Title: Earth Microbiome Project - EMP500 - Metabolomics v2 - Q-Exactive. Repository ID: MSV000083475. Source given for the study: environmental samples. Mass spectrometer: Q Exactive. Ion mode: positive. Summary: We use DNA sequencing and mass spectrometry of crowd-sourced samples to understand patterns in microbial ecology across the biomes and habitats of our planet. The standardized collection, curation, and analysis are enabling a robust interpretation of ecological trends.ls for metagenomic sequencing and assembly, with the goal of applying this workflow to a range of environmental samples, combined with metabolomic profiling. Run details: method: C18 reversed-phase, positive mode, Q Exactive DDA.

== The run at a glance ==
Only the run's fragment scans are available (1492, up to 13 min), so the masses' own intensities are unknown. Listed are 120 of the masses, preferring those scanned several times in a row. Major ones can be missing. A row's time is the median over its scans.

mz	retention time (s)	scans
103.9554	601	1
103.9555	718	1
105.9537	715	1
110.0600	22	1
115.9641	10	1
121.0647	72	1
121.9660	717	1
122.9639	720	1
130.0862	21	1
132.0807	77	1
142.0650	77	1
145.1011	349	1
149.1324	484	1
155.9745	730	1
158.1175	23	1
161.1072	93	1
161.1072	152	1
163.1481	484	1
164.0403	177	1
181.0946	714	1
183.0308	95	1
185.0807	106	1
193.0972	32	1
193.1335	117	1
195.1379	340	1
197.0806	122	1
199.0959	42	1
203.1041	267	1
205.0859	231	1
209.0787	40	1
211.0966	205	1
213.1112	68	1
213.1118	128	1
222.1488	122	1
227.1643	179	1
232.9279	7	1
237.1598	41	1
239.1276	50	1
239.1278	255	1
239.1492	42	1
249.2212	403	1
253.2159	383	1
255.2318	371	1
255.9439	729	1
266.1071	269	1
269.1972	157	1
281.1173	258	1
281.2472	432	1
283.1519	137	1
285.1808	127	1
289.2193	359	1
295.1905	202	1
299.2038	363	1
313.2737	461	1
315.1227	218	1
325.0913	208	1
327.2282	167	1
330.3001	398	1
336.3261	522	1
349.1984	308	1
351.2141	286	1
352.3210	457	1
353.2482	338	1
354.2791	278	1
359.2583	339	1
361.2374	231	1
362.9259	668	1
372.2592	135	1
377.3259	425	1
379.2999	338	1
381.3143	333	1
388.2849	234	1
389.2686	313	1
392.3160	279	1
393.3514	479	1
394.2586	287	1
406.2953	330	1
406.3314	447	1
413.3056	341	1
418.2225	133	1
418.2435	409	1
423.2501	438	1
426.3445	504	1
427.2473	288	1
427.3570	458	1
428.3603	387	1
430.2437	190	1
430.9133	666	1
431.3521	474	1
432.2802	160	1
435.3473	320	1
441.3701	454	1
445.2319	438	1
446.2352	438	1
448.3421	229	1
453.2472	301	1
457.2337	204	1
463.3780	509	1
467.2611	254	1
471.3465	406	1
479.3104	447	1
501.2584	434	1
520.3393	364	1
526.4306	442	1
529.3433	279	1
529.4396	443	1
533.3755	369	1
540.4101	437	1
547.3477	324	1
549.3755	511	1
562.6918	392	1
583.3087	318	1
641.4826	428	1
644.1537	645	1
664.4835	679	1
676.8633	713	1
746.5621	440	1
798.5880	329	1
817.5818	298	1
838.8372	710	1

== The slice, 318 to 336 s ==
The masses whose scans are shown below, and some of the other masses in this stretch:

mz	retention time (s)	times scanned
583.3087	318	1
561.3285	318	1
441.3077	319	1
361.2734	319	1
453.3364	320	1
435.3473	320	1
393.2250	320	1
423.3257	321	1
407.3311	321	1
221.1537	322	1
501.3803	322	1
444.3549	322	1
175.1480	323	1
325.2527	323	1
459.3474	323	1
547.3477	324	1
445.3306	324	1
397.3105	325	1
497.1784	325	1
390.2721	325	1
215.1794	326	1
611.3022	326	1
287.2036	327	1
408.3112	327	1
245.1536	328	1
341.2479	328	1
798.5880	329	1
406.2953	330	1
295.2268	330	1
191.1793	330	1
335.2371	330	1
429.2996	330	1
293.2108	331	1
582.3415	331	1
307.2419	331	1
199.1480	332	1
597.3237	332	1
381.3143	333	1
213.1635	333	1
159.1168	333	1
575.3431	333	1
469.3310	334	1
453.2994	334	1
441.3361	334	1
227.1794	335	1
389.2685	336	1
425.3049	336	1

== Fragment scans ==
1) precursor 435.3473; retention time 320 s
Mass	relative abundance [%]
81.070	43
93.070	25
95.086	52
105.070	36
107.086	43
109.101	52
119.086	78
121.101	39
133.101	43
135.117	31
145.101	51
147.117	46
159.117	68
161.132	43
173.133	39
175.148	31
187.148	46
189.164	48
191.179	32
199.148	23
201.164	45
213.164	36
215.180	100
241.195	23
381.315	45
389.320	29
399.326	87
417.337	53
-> The ion is C27H47O4+. Confidence 1.00. Likely class: Steroids and steroid derivatives.
Annotated peaks: 81.070 C6H9+; 93.070 C7H9+; 95.086 C7H11+; 105.070 C8H9+; 107.086 C8H11+; 109.101 C8H13+; 119.086 C9H11+; 135.117 C10H15+; 159.117 C12H15+; 161.132 C12H17+; 173.133 C13H17+; 175.148 C13H19+; 187.148 C14H19+; 189.164 C14H21+; 191.179 C14H23+; 199.148 C15H19+; 201.164 C15H21+; 213.164 C16H21+; 215.180 C16H23+; 381.315 C27H41O+ (loss of 3 H2O); 399.326 C27H43O2+ (loss of 2 H2O); 417.337 C27H45O3+ (loss of H2O)

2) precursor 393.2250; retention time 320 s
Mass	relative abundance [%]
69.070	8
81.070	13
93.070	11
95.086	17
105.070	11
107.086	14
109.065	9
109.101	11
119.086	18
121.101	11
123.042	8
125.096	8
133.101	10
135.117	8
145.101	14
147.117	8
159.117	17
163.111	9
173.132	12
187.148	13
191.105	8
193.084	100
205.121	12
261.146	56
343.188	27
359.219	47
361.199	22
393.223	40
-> Ion C20H34NaO6+, likely [M+Na]+ of C20H34O6; structure open. Confidence 0.97.
Annotated peaks: 69.070 C5H9+; 81.070 C6H9+; 93.070 C7H9+; 95.086 C7H11+; 105.070 C8H9+; 107.086 C8H11+; 109.065 C7H9O+; 109.101 C8H13+; 119.086 C9H11+; 123.042 C5H8NaO2+; 125.096 C8H13O+; 135.117 C10H15+; 159.117 C12H15+; 163.111 C11H15O+; 173.132 C13H17+; 187.148 C14H19+; 191.105 C10H16NaO2+; 193.084 C9H14NaO3+; 205.121 C13H17O2+; 261.146 C14H22NaO3+; 361.199 C19H30NaO5+ (loss of CH4O); 393.223 C20H34NaO6+ precursor

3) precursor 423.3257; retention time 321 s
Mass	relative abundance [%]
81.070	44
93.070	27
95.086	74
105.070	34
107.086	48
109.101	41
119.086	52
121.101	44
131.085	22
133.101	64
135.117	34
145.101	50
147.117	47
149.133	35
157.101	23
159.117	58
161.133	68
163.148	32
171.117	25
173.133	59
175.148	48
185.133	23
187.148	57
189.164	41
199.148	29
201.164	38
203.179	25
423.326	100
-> The ion is C29H43O2+. Confidence 1.00.
Annotated peaks: 81.070 C6H9+; 93.070 C7H9+; 95.086 C7H11+; 105.070 C8H9+; 107.086 C8H11+; 109.101 C8H13+; 119.086 C9H11+; 131.085 C10H11+; 135.117 C10H15+; 149.133 C11H17+; 157.101 C12H13+; 159.117 C12H15+; 161.133 C12H17+; 163.148 C12H19+; 171.117 C13H15+; 173.133 C13H17+; 175.148 C13H19+; 185.133 C14H17+; 187.148 C14H19+; 189.164 C14H21+; 199.148 C15H19+; 201.164 C15H21+; 203.179 C15H23+; 423.326 C29H43O2+ precursor

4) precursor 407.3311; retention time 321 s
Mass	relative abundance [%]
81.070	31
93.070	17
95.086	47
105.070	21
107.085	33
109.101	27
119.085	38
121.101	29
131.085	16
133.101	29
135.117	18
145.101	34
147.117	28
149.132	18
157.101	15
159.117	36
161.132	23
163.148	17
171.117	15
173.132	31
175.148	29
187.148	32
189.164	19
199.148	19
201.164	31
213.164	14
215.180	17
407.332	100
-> The ion is C29H43O+. Confidence 0.99.
Annotated peaks: 81.070 C6H9+; 93.070 C7H9+; 95.086 C7H11+; 105.070 C8H9+; 107.085 C8H11+; 109.101 C8H13+; 119.085 C9H11+; 131.085 C10H11+; 135.117 C10H15+; 149.132 C11H17+; 157.101 C12H13+; 159.117 C12H15+; 161.132 C12H17+; 163.148 C12H19+; 171.117 C13H15+; 173.132 C13H17+; 175.148 C13H19+; 187.148 C14H19+; 189.164 C14H21+; 199.148 C15H19+; 201.164 C15H21+; 213.164 C16H21+; 215.180 C16H23+; 407.332 C29H43O+ precursor

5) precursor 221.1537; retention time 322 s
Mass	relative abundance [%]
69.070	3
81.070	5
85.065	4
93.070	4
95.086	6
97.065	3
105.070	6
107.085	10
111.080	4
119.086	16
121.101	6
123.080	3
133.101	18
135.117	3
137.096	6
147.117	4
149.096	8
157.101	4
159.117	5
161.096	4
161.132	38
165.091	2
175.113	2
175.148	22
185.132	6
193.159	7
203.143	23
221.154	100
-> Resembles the [M+H-H2O]+ spectrum of Walleminone (C=C1CC(O)C(O)C(C)C(=O)CC2C1CC2(C)C, m/z 235.1693); the precursor differs by -CH2. 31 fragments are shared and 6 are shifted. That gives C14H21O2+. The formula is firmer than the structure.
Annotated peaks: 69.070 C5H9+; 81.070 C6H9+; 93.070 C7H9+; 95.086 C7H11+; 97.065 C6H9O+; 105.070 C8H9+; 107.085 C8H11+; 111.080 C7H11O+; 119.086 C9H11+; 123.080 C8H11O+ (loss of C6H10O); 135.117 C10H15+ (loss of C4H6O2); 137.096 C9H13O+ (loss of C5H8O); 149.096 C10H13O+ (loss of C4H8O); 157.101 C12H13+; 159.117 C12H15+ (loss of C2H6O2); 161.096 C11H13O+ (loss of C3H8O); 161.132 C12H17+ (loss of C2H4O2); 165.091 C10H13O2+ (loss of C4H8); 175.148 C13H19+ (loss of CH2O2); 185.132 C14H17+ (loss of 2 H2O); 203.143 C14H19O+ (loss of H2O); 221.154 C14H21O2+ precursor

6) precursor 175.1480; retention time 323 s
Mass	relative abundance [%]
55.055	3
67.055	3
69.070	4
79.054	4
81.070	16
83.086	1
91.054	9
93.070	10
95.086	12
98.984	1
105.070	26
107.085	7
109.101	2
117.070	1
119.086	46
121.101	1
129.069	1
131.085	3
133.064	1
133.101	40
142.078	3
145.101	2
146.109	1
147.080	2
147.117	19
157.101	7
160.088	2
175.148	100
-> The ion is C13H19+. Confidence 1.00.
Chance of each structure for C13H20O [M+H-H2O]+: 2,5,5-trimethyl-1,3,6,7-tetrahydronaphthalen-2-ol, CC1(O)CC=C2C(=CCCC2(C)C)C1, p=0.12; CC1=CC2=CC(O)CC(C)(C)C2CC1 (in silico), p=0.03; not listed, p=0.85
Annotated peaks: 55.055 C4H7+; 67.055 C5H7+; 69.070 C5H9+; 79.054 C6H7+ (loss of C7H12); 81.070 C6H9+ (loss of C7H10); 91.054 C7H7+ (loss of C6H12); 93.070 C7H9+ (loss of C6H10); 95.086 C7H11+ (loss of C6H8); 105.070 C8H9+ (loss of C5H10); 107.085 C8H11+ (loss of C5H8); 119.086 C9H11+ (loss of C4H8); 131.085 C10H11+ (loss of C3H8); 175.148 C13H19+ precursor

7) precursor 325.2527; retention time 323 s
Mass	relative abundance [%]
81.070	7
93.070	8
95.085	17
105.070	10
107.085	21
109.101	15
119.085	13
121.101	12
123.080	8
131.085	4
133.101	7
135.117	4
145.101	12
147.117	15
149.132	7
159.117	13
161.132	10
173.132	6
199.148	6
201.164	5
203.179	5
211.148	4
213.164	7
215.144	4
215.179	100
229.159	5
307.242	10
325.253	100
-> The ion is C23H33O+. Confidence 0.99.
Annotated peaks: 81.070 C6H9+; 93.070 C7H9+; 95.085 C7H11+; 105.070 C8H9+; 107.085 C8H11+; 109.101 C8H13+; 119.085 C9H11+; 123.080 C8H11O+; 149.132 C11H17+; 159.117 C12H15+; 161.132 C12H17+; 173.132 C13H17+; 199.148 C15H19+; 201.164 C15H21+; 203.179 C15H23+; 211.148 C16H19+; 213.164 C16H21+; 215.179 C16H23+; 229.159 C16H21O+ (loss of C7H12); 307.242 C23H31+ (loss of H2O); 325.253 C23H33O+ precursor

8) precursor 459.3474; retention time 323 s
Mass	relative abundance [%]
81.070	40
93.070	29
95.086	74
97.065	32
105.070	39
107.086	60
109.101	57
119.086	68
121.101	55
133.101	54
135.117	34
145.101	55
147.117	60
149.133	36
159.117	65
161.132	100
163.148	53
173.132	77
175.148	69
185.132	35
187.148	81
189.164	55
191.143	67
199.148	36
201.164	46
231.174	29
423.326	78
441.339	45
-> The ion is C29H47O4+. Confidence 1.00.
Annotated peaks: 81.070 C6H9+; 93.070 C7H9+; 95.086 C7H11+; 97.065 C6H9O+; 105.070 C8H9+; 107.086 C8H11+; 109.101 C8H13+; 119.086 C9H11+; 135.117 C10H15+; 149.133 C11H17+; 159.117 C12H15+; 161.132 C12H17+; 163.148 C12H19+; 173.132 C13H17+; 175.148 C13H19+; 185.132 C14H17+; 187.148 C14H19+; 189.164 C14H21+; 191.143 C13H19O+; 199.148 C15H19+; 201.164 C15H21+; 231.174 C16H23O+; 423.326 C29H43O2+ (loss of 2 H2O)

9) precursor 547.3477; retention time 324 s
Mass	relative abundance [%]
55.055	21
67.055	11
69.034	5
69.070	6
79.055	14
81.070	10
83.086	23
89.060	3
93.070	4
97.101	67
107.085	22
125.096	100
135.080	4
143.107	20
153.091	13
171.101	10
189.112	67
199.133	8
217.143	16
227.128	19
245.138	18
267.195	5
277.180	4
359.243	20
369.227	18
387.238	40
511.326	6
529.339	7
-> Ion C28H51O10+, likely [M+H]+ of C28H50O10; structure open. Confidence 0.83.
Annotated peaks: 55.055 C4H7+; 67.055 C5H7+; 69.034 C4H5O+; 69.070 C5H9+; 79.055 C6H7+; 81.070 C6H9+; 83.086 C6H11+; 93.070 C7H9+; 97.101 C7H13+; 107.085 C8H11+; 125.096 C8H13O+; 135.080 C9H11O+; 143.107 C8H15O2+; 153.091 C9H13O2+; 171.101 C9H15O3+; 189.112 C9H17O4+; 199.133 C11H19O3+; 217.143 C11H21O4+; 227.128 C12H19O4+; 245.138 C12H21O5+; 267.195 C16H27O3+; 359.243 C19H35O6+; 369.227 C20H33O6+; 387.238 C20H35O7+; 511.326 C28H47O8+ (loss of 2 H2O); 529.339 C28H49O9+ (loss of H2O)

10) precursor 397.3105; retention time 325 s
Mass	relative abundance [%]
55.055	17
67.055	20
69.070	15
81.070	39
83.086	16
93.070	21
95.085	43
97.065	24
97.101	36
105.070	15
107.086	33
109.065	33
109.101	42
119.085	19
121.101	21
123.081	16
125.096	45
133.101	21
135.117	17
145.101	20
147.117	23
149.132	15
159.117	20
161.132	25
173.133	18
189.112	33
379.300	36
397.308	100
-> The ion is C27H41O2+. Confidence 0.98.
Annotated peaks: 55.055 C4H7+; 67.055 C5H7+; 69.070 C5H9+; 81.070 C6H9+; 83.086 C6H11+; 93.070 C7H9+; 95.085 C7H11+; 97.065 C6H9O+; 97.101 C7H13+; 105.070 C8H9+; 107.086 C8H11+; 109.065 C7H9O+; 109.101 C8H13+; 119.085 C9H11+; 123.081 C8H11O+; 125.096 C8H13O+; 135.117 C10H15+; 149.132 C11H17+; 159.117 C12H15+; 161.132 C12H17+; 173.133 C13H17+; 379.300 C27H39O+ (loss of H2O); 397.308 C27H41O2+ precursor

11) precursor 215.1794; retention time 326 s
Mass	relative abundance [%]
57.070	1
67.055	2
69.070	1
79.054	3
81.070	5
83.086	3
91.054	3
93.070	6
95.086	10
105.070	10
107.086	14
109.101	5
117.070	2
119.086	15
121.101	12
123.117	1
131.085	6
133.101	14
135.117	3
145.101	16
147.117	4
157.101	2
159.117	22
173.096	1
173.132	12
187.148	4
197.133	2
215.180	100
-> The ion is C16H23+. Confidence 1.00.
Annotated peaks: 57.070 C4H9+; 67.055 C5H7+; 69.070 C5H9+; 79.054 C6H7+; 81.070 C6H9+; 83.086 C6H11+; 91.054 C7H7+; 93.070 C7H9+; 95.086 C7H11+; 105.070 C8H9+; 107.086 C8H11+; 109.101 C8H13+; 117.070 C9H9+ (loss of C7H14); 119.086 C9H11+ (loss of C7H12); 123.117 C9H15+ (loss of C7H8); 131.085 C10H11+ (loss of C6H12); 135.117 C10H15+ (loss of C6H8); 157.101 C12H13+ (loss of C4H10); 159.117 C12H15+ (loss of C4H8); 173.132 C13H17+ (loss of C3H6); 187.148 C14H19+ (loss of C2H4); 215.180 C16H23+ precursor

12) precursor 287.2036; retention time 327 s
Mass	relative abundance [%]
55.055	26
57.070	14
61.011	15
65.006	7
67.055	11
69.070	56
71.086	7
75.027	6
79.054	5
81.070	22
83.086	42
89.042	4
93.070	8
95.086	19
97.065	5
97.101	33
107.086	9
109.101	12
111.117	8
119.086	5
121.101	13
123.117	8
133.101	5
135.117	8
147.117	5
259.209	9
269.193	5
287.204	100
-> Precursor ion composition C16H31O2S+; no structure assigned.
Annotated peaks: 55.055 C4H7+; 57.070 C4H9+; 61.011 C2H5S+; 65.006 CH5OS+; 67.055 C5H7+; 69.070 C5H9+; 71.086 C5H11+; 75.027 C3H7S+; 79.054 C6H7+; 81.070 C6H9+; 83.086 C6H11+; 89.042 C4H9S+; 93.070 C7H9+; 95.086 C7H11+; 97.065 C6H9O+; 97.101 C7H13+; 107.086 C8H11+; 109.101 C8H13+; 111.117 C8H15+; 119.086 C9H11+; 123.117 C9H15+; 135.117 C10H15+; 259.209 C15H31OS+ (loss of CO); 269.193 C16H29OS+ (loss of H2O); 287.204 C16H31O2S+ precursor

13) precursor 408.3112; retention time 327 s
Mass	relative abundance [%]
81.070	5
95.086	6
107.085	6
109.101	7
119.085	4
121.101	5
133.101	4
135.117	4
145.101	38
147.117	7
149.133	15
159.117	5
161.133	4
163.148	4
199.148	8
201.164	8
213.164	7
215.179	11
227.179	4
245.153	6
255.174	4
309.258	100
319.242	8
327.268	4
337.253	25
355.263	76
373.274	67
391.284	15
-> Formula C24H38O4, ion [M+NH4]+. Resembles 12-Ketolithocholic acid (CC(CCC(=O)O)C1CCC2C3CCC4CC(O)CCC4(C)C3CC(=O)C12C) but not peak for peak; possibly an isomer. (Lipids and lipid-like molecules / Steroids and steroid derivatives).
Annotated peaks: 81.070 C6H9+; 95.086 C7H11+; 107.085 C8H11+; 109.101 C8H13+; 119.085 C9H11+; 135.117 C10H15+; 149.133 C11H17+; 159.117 C12H15+; 161.133 C12H17+; 163.148 C12H19+; 199.148 C15H19+; 201.164 C15H21+; 213.164 C16H21+; 215.179 C16H23+; 309.258 C23H33+; 337.253 C24H33O+; 355.263 C24H35O2+ (loss of 2 H2O + NH3); 373.274 C24H37O3+ (loss of H2O + NH3); 391.284 C24H39O4+ (loss of NH3)

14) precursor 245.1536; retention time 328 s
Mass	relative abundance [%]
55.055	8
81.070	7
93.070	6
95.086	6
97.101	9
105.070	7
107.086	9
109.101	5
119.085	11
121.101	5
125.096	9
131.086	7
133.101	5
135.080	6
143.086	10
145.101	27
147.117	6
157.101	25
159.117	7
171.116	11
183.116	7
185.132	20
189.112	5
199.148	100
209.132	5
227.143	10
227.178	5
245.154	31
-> Ion C16H21O2+, likely [M+H]+ of C16H20O2; structure open. Confidence 0.71.
Chance of each structure for C16H20O2 [M+H]+: Fenestrel, CCC1C(c2ccccc2)=CCC(C(=O)O)C1C, p=0.21; not listed, p=0.79
Annotated peaks: 55.055 C4H7+; 81.070 C6H9+; 93.070 C7H9+; 95.086 C7H11+; 97.101 C7H13+; 105.070 C8H9+; 107.086 C8H11+; 109.101 C8H13+; 119.085 C9H11+; 125.096 C8H13O+; 131.086 C10H11+; 135.080 C9H11O+; 143.086 C11H11+; 157.101 C12H13+ (loss of C4H8O2); 159.117 C12H15+ (loss of C4H6O2); 171.116 C13H15+ (loss of C3H6O2); 183.116 C14H15+ (loss of C2H6O2); 185.132 C14H17+ (loss of C2H4O2); 199.148 C15H19+ (loss of CH2O2); 209.132 C16H17+ (loss of 2 H2O); 227.143 C16H19O+ (loss of H2O); 245.154 C16H21O2+ precursor

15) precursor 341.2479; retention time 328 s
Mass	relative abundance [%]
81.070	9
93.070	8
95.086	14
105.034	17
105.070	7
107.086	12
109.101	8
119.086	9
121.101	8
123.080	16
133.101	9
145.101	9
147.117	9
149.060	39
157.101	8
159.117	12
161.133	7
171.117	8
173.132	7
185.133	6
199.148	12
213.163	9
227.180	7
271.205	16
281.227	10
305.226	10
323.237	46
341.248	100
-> The ion is C23H33O2+. Confidence 0.95.
Chance of each structure: Nor-3k, 7a-COOH, CC(CC(=O)O)C1CCC2C3C(O)CC4CC(=O)CCC4(C)C3CCC12C as [M+H-2H2O]+, p=0.31; CC(CC(=O)O)C1CCC2C3CC(O)C4CC(=O)CCC4(C)C3CCC12C as [M+H-2H2O]+, p=0.18; C#CC1(C(C)=O)CCC2C3CCC4CC(=O)CCC4(C)C3CCC21C as [M+H]+, p=0.07; CC(CC(=O)O)C1CCC2C3CCC4CC(=O)CCC4(C)C3CC(O)C12C as [M+H-2H2O]+ (in silico), p=0.03; not listed, p=0.41
Annotated peaks: 81.070 C6H9+; 93.070 C7H9+; 95.086 C7H11+; 105.034 C7H5O+; 105.070 C8H9+; 107.086 C8H11+; 109.101 C8H13+; 119.086 C9H11+; 123.080 C8H11O+; 149.060 C9H9O2+; 157.101 C12H13+; 159.117 C12H15+; 161.133 C12H17+; 171.117 C13H15+; 173.132 C13H17+; 185.133 C14H17+; 199.148 C15H19+; 213.163 C16H21+; 227.180 C17H23+; 271.205 C19H27O+ (loss of C4H6O); 281.227 C21H29+ (loss of C2H4O2); 305.226 C23H29+ (loss of 2 H2O); 323.237 C23H31O+ (loss of H2O); 341.248 C23H33O2+ precursor

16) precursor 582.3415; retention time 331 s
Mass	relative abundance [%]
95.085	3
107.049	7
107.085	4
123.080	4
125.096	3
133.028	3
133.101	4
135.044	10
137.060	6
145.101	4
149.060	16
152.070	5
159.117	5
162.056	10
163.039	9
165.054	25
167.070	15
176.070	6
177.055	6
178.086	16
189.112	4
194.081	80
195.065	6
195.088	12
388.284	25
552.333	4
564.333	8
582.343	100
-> Precursor ion composition C34H48NO7+; no structure assigned.
Annotated peaks: 95.085 C7H11+; 107.049 C7H7O+; 107.085 C8H11+; 123.080 C8H11O+; 135.044 C8H7O2+; 137.060 C8H9O2+; 149.060 C9H9O2+; 152.070 C8H10NO2+; 159.117 C12H15+; 162.056 C9H8NO2+; 163.039 C9H7O3+; 165.054 C9H9O3+; 167.070 C9H11O3+; 176.070 C10H10NO2+; 177.055 C10H9O3+; 178.086 C10H12NO2+; 189.112 C9H17O4+; 194.081 C10H12NO3+; 195.065 C10H11O4+; 195.088 C10H13NO3+•; 388.284 C24H38NO3+; 552.333 C33H46NO6+ (loss of CH2O); 564.333 C34H46NO6+ (loss of H2O); 582.343 C34H48NO7+ precursor

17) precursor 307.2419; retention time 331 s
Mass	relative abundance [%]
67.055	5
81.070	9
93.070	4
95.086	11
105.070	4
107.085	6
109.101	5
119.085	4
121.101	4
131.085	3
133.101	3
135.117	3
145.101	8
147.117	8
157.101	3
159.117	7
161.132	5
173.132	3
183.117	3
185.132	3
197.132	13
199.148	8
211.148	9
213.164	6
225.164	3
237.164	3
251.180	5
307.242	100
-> The ion is C23H31+. May be an in-source fragment. Confidence 0.93.
Annotated peaks: 67.055 C5H7+; 81.070 C6H9+; 93.070 C7H9+; 95.086 C7H11+; 105.070 C8H9+; 107.085 C8H11+; 109.101 C8H13+; 119.085 C9H11+; 131.085 C10H11+; 135.117 C10H15+; 157.101 C12H13+; 159.117 C12H15+; 161.132 C12H17+; 173.132 C13H17+; 183.117 C14H15+; 185.132 C14H17+; 197.132 C15H17+; 199.148 C15H19+; 211.148 C16H19+ (loss of C7H12); 213.164 C16H21+ (loss of C7H10); 225.164 C17H21+ (loss of C6H10); 237.164 C18H21+ (loss of C5H10); 251.180 C19H23+ (loss of C4H8); 307.242 C23H31+ precursor

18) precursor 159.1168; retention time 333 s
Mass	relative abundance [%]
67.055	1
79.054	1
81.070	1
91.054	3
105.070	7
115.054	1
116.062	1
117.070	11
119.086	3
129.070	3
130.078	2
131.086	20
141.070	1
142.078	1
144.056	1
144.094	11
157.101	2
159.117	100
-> The ion is C12H15+. Confidence 1.00.
Annotated peaks: 67.055 C5H7+ (loss of C7H8); 91.054 C7H7+ (loss of C5H8); 105.070 C8H9+ (loss of C4H6); 117.070 C9H9+ (loss of C3H6); 119.086 C9H11+ (loss of C3H4); 129.070 C10H9+ (loss of C2H6); 130.078 C10H10+•; 131.086 C10H11+ (loss of C2H4); 144.094 C11H12+•; 159.117 C12H15+ precursor

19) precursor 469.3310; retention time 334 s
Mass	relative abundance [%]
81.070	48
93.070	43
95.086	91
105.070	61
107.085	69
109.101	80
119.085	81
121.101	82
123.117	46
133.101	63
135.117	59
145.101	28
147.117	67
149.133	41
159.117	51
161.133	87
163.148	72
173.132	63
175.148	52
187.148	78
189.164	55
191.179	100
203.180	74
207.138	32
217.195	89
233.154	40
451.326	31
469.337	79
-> Ion C30H45O4+; neutral C30H44O4, RDBE 9; structure open.
Annotated peaks: 81.070 C6H9+; 93.070 C7H9+; 95.086 C7H11+; 105.070 C8H9+; 107.085 C8H11+; 109.101 C8H13+; 119.085 C9H11+; 123.117 C9H15+; 135.117 C10H15+; 149.133 C11H17+; 159.117 C12H15+; 161.133 C12H17+; 163.148 C12H19+; 173.132 C13H17+; 175.148 C13H19+; 187.148 C14H19+; 189.164 C14H21+; 191.179 C14H23+; 203.180 C15H23+; 207.138 C13H19O2+; 217.195 C16H25+; 233.154 C15H21O2+

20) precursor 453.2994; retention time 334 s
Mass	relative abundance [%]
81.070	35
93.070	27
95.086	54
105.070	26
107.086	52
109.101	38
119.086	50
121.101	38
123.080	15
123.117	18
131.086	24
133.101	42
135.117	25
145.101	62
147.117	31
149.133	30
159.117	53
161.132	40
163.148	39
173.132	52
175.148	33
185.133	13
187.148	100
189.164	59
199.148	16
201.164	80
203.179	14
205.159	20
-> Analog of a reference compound (CC1(C(=O)O)CCC2(C)CCC3(C)C(=C2C1)CC(=O)C1C2(C)CCC(=O)C(C)(C)C2CCC13C); mass difference -16.0313, -CH4. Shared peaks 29, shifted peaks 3. Likely C29H40O4, observed as [M+H]+. The link is tentative.
Annotated peaks: 81.070 C6H9+; 93.070 C7H9+; 95.086 C7H11+; 105.070 C8H9+; 107.086 C8H11+; 109.101 C8H13+; 119.086 C9H11+; 123.080 C8H11O+; 123.117 C9H15+; 131.086 C10H11+; 135.117 C10H15+; 149.133 C11H17+; 159.117 C12H15+; 161.132 C12H17+; 163.148 C12H19+; 173.132 C13H17+; 175.148 C13H19+; 187.148 C14H19+; 189.164 C14H21+; 199.148 C15H19+

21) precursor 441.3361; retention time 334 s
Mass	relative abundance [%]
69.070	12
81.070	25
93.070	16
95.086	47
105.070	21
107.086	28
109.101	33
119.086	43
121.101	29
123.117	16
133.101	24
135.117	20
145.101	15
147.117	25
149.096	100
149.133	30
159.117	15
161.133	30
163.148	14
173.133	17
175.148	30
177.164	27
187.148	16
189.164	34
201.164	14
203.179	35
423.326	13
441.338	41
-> The ion is C29H45O3+. Confidence 1.00.
Annotated peaks: 69.070 C5H9+; 81.070 C6H9+; 93.070 C7H9+; 95.086 C7H11+; 105.070 C8H9+; 107.086 C8H11+; 109.101 C8H13+; 119.086 C9H11+; 123.117 C9H15+; 135.117 C10H15+; 149.096 C10H13O+; 149.133 C11H17+; 159.117 C12H15+; 161.133 C12H17+; 163.148 C12H19+; 173.133 C13H17+; 175.148 C13H19+; 177.164 C13H21+; 187.148 C14H19+; 189.164 C14H21+; 201.164 C15H21+; 203.179 C15H23+; 423.326 C29H43O2+ (loss of H2O); 441.338 C29H45O3+ precursor

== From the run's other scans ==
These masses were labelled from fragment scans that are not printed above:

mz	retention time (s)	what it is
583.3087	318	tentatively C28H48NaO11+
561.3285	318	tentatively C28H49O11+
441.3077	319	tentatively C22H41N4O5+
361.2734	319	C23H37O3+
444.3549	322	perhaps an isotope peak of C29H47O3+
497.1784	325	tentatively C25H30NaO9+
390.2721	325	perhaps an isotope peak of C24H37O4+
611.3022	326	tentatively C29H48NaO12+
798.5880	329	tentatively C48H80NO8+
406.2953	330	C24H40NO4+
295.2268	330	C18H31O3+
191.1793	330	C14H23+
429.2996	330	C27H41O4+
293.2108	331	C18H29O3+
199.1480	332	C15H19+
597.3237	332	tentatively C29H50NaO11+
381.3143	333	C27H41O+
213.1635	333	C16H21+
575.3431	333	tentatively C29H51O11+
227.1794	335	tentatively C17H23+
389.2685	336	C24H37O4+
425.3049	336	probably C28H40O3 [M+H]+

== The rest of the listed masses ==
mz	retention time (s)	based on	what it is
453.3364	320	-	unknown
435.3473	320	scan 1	C27H47O4+
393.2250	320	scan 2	probably C20H34O6 [M+Na]+
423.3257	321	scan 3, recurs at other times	C29H43O2+ (perhaps background, or a peak's tail)
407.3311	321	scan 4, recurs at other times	C29H43O+ (perhaps background, or a peak's tail)
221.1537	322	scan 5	C14H21O2+
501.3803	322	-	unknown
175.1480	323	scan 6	C13H19+
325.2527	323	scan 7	C23H33O+
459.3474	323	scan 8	C29H47O4+
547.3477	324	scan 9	probably C28H50O10 [M+H]+
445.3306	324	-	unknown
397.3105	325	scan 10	C27H41O2+
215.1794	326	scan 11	C16H23+
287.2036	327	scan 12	C16H31O2S+
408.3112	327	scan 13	tentatively 12-Ketolithocholic acid or an isomer, C24H38O4 [M+NH4]+
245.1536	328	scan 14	probably C16H20O2 [M+H]+
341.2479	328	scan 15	C23H33O2+
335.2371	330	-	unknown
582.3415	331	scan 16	C34H48NO7+
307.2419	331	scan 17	probably C23H31+
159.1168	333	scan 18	C12H15+
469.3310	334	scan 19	C30H45O4+
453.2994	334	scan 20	probably C29H40O4 [M+H]+
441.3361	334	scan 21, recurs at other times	C29H45O3+ (perhaps background, or a peak's tail)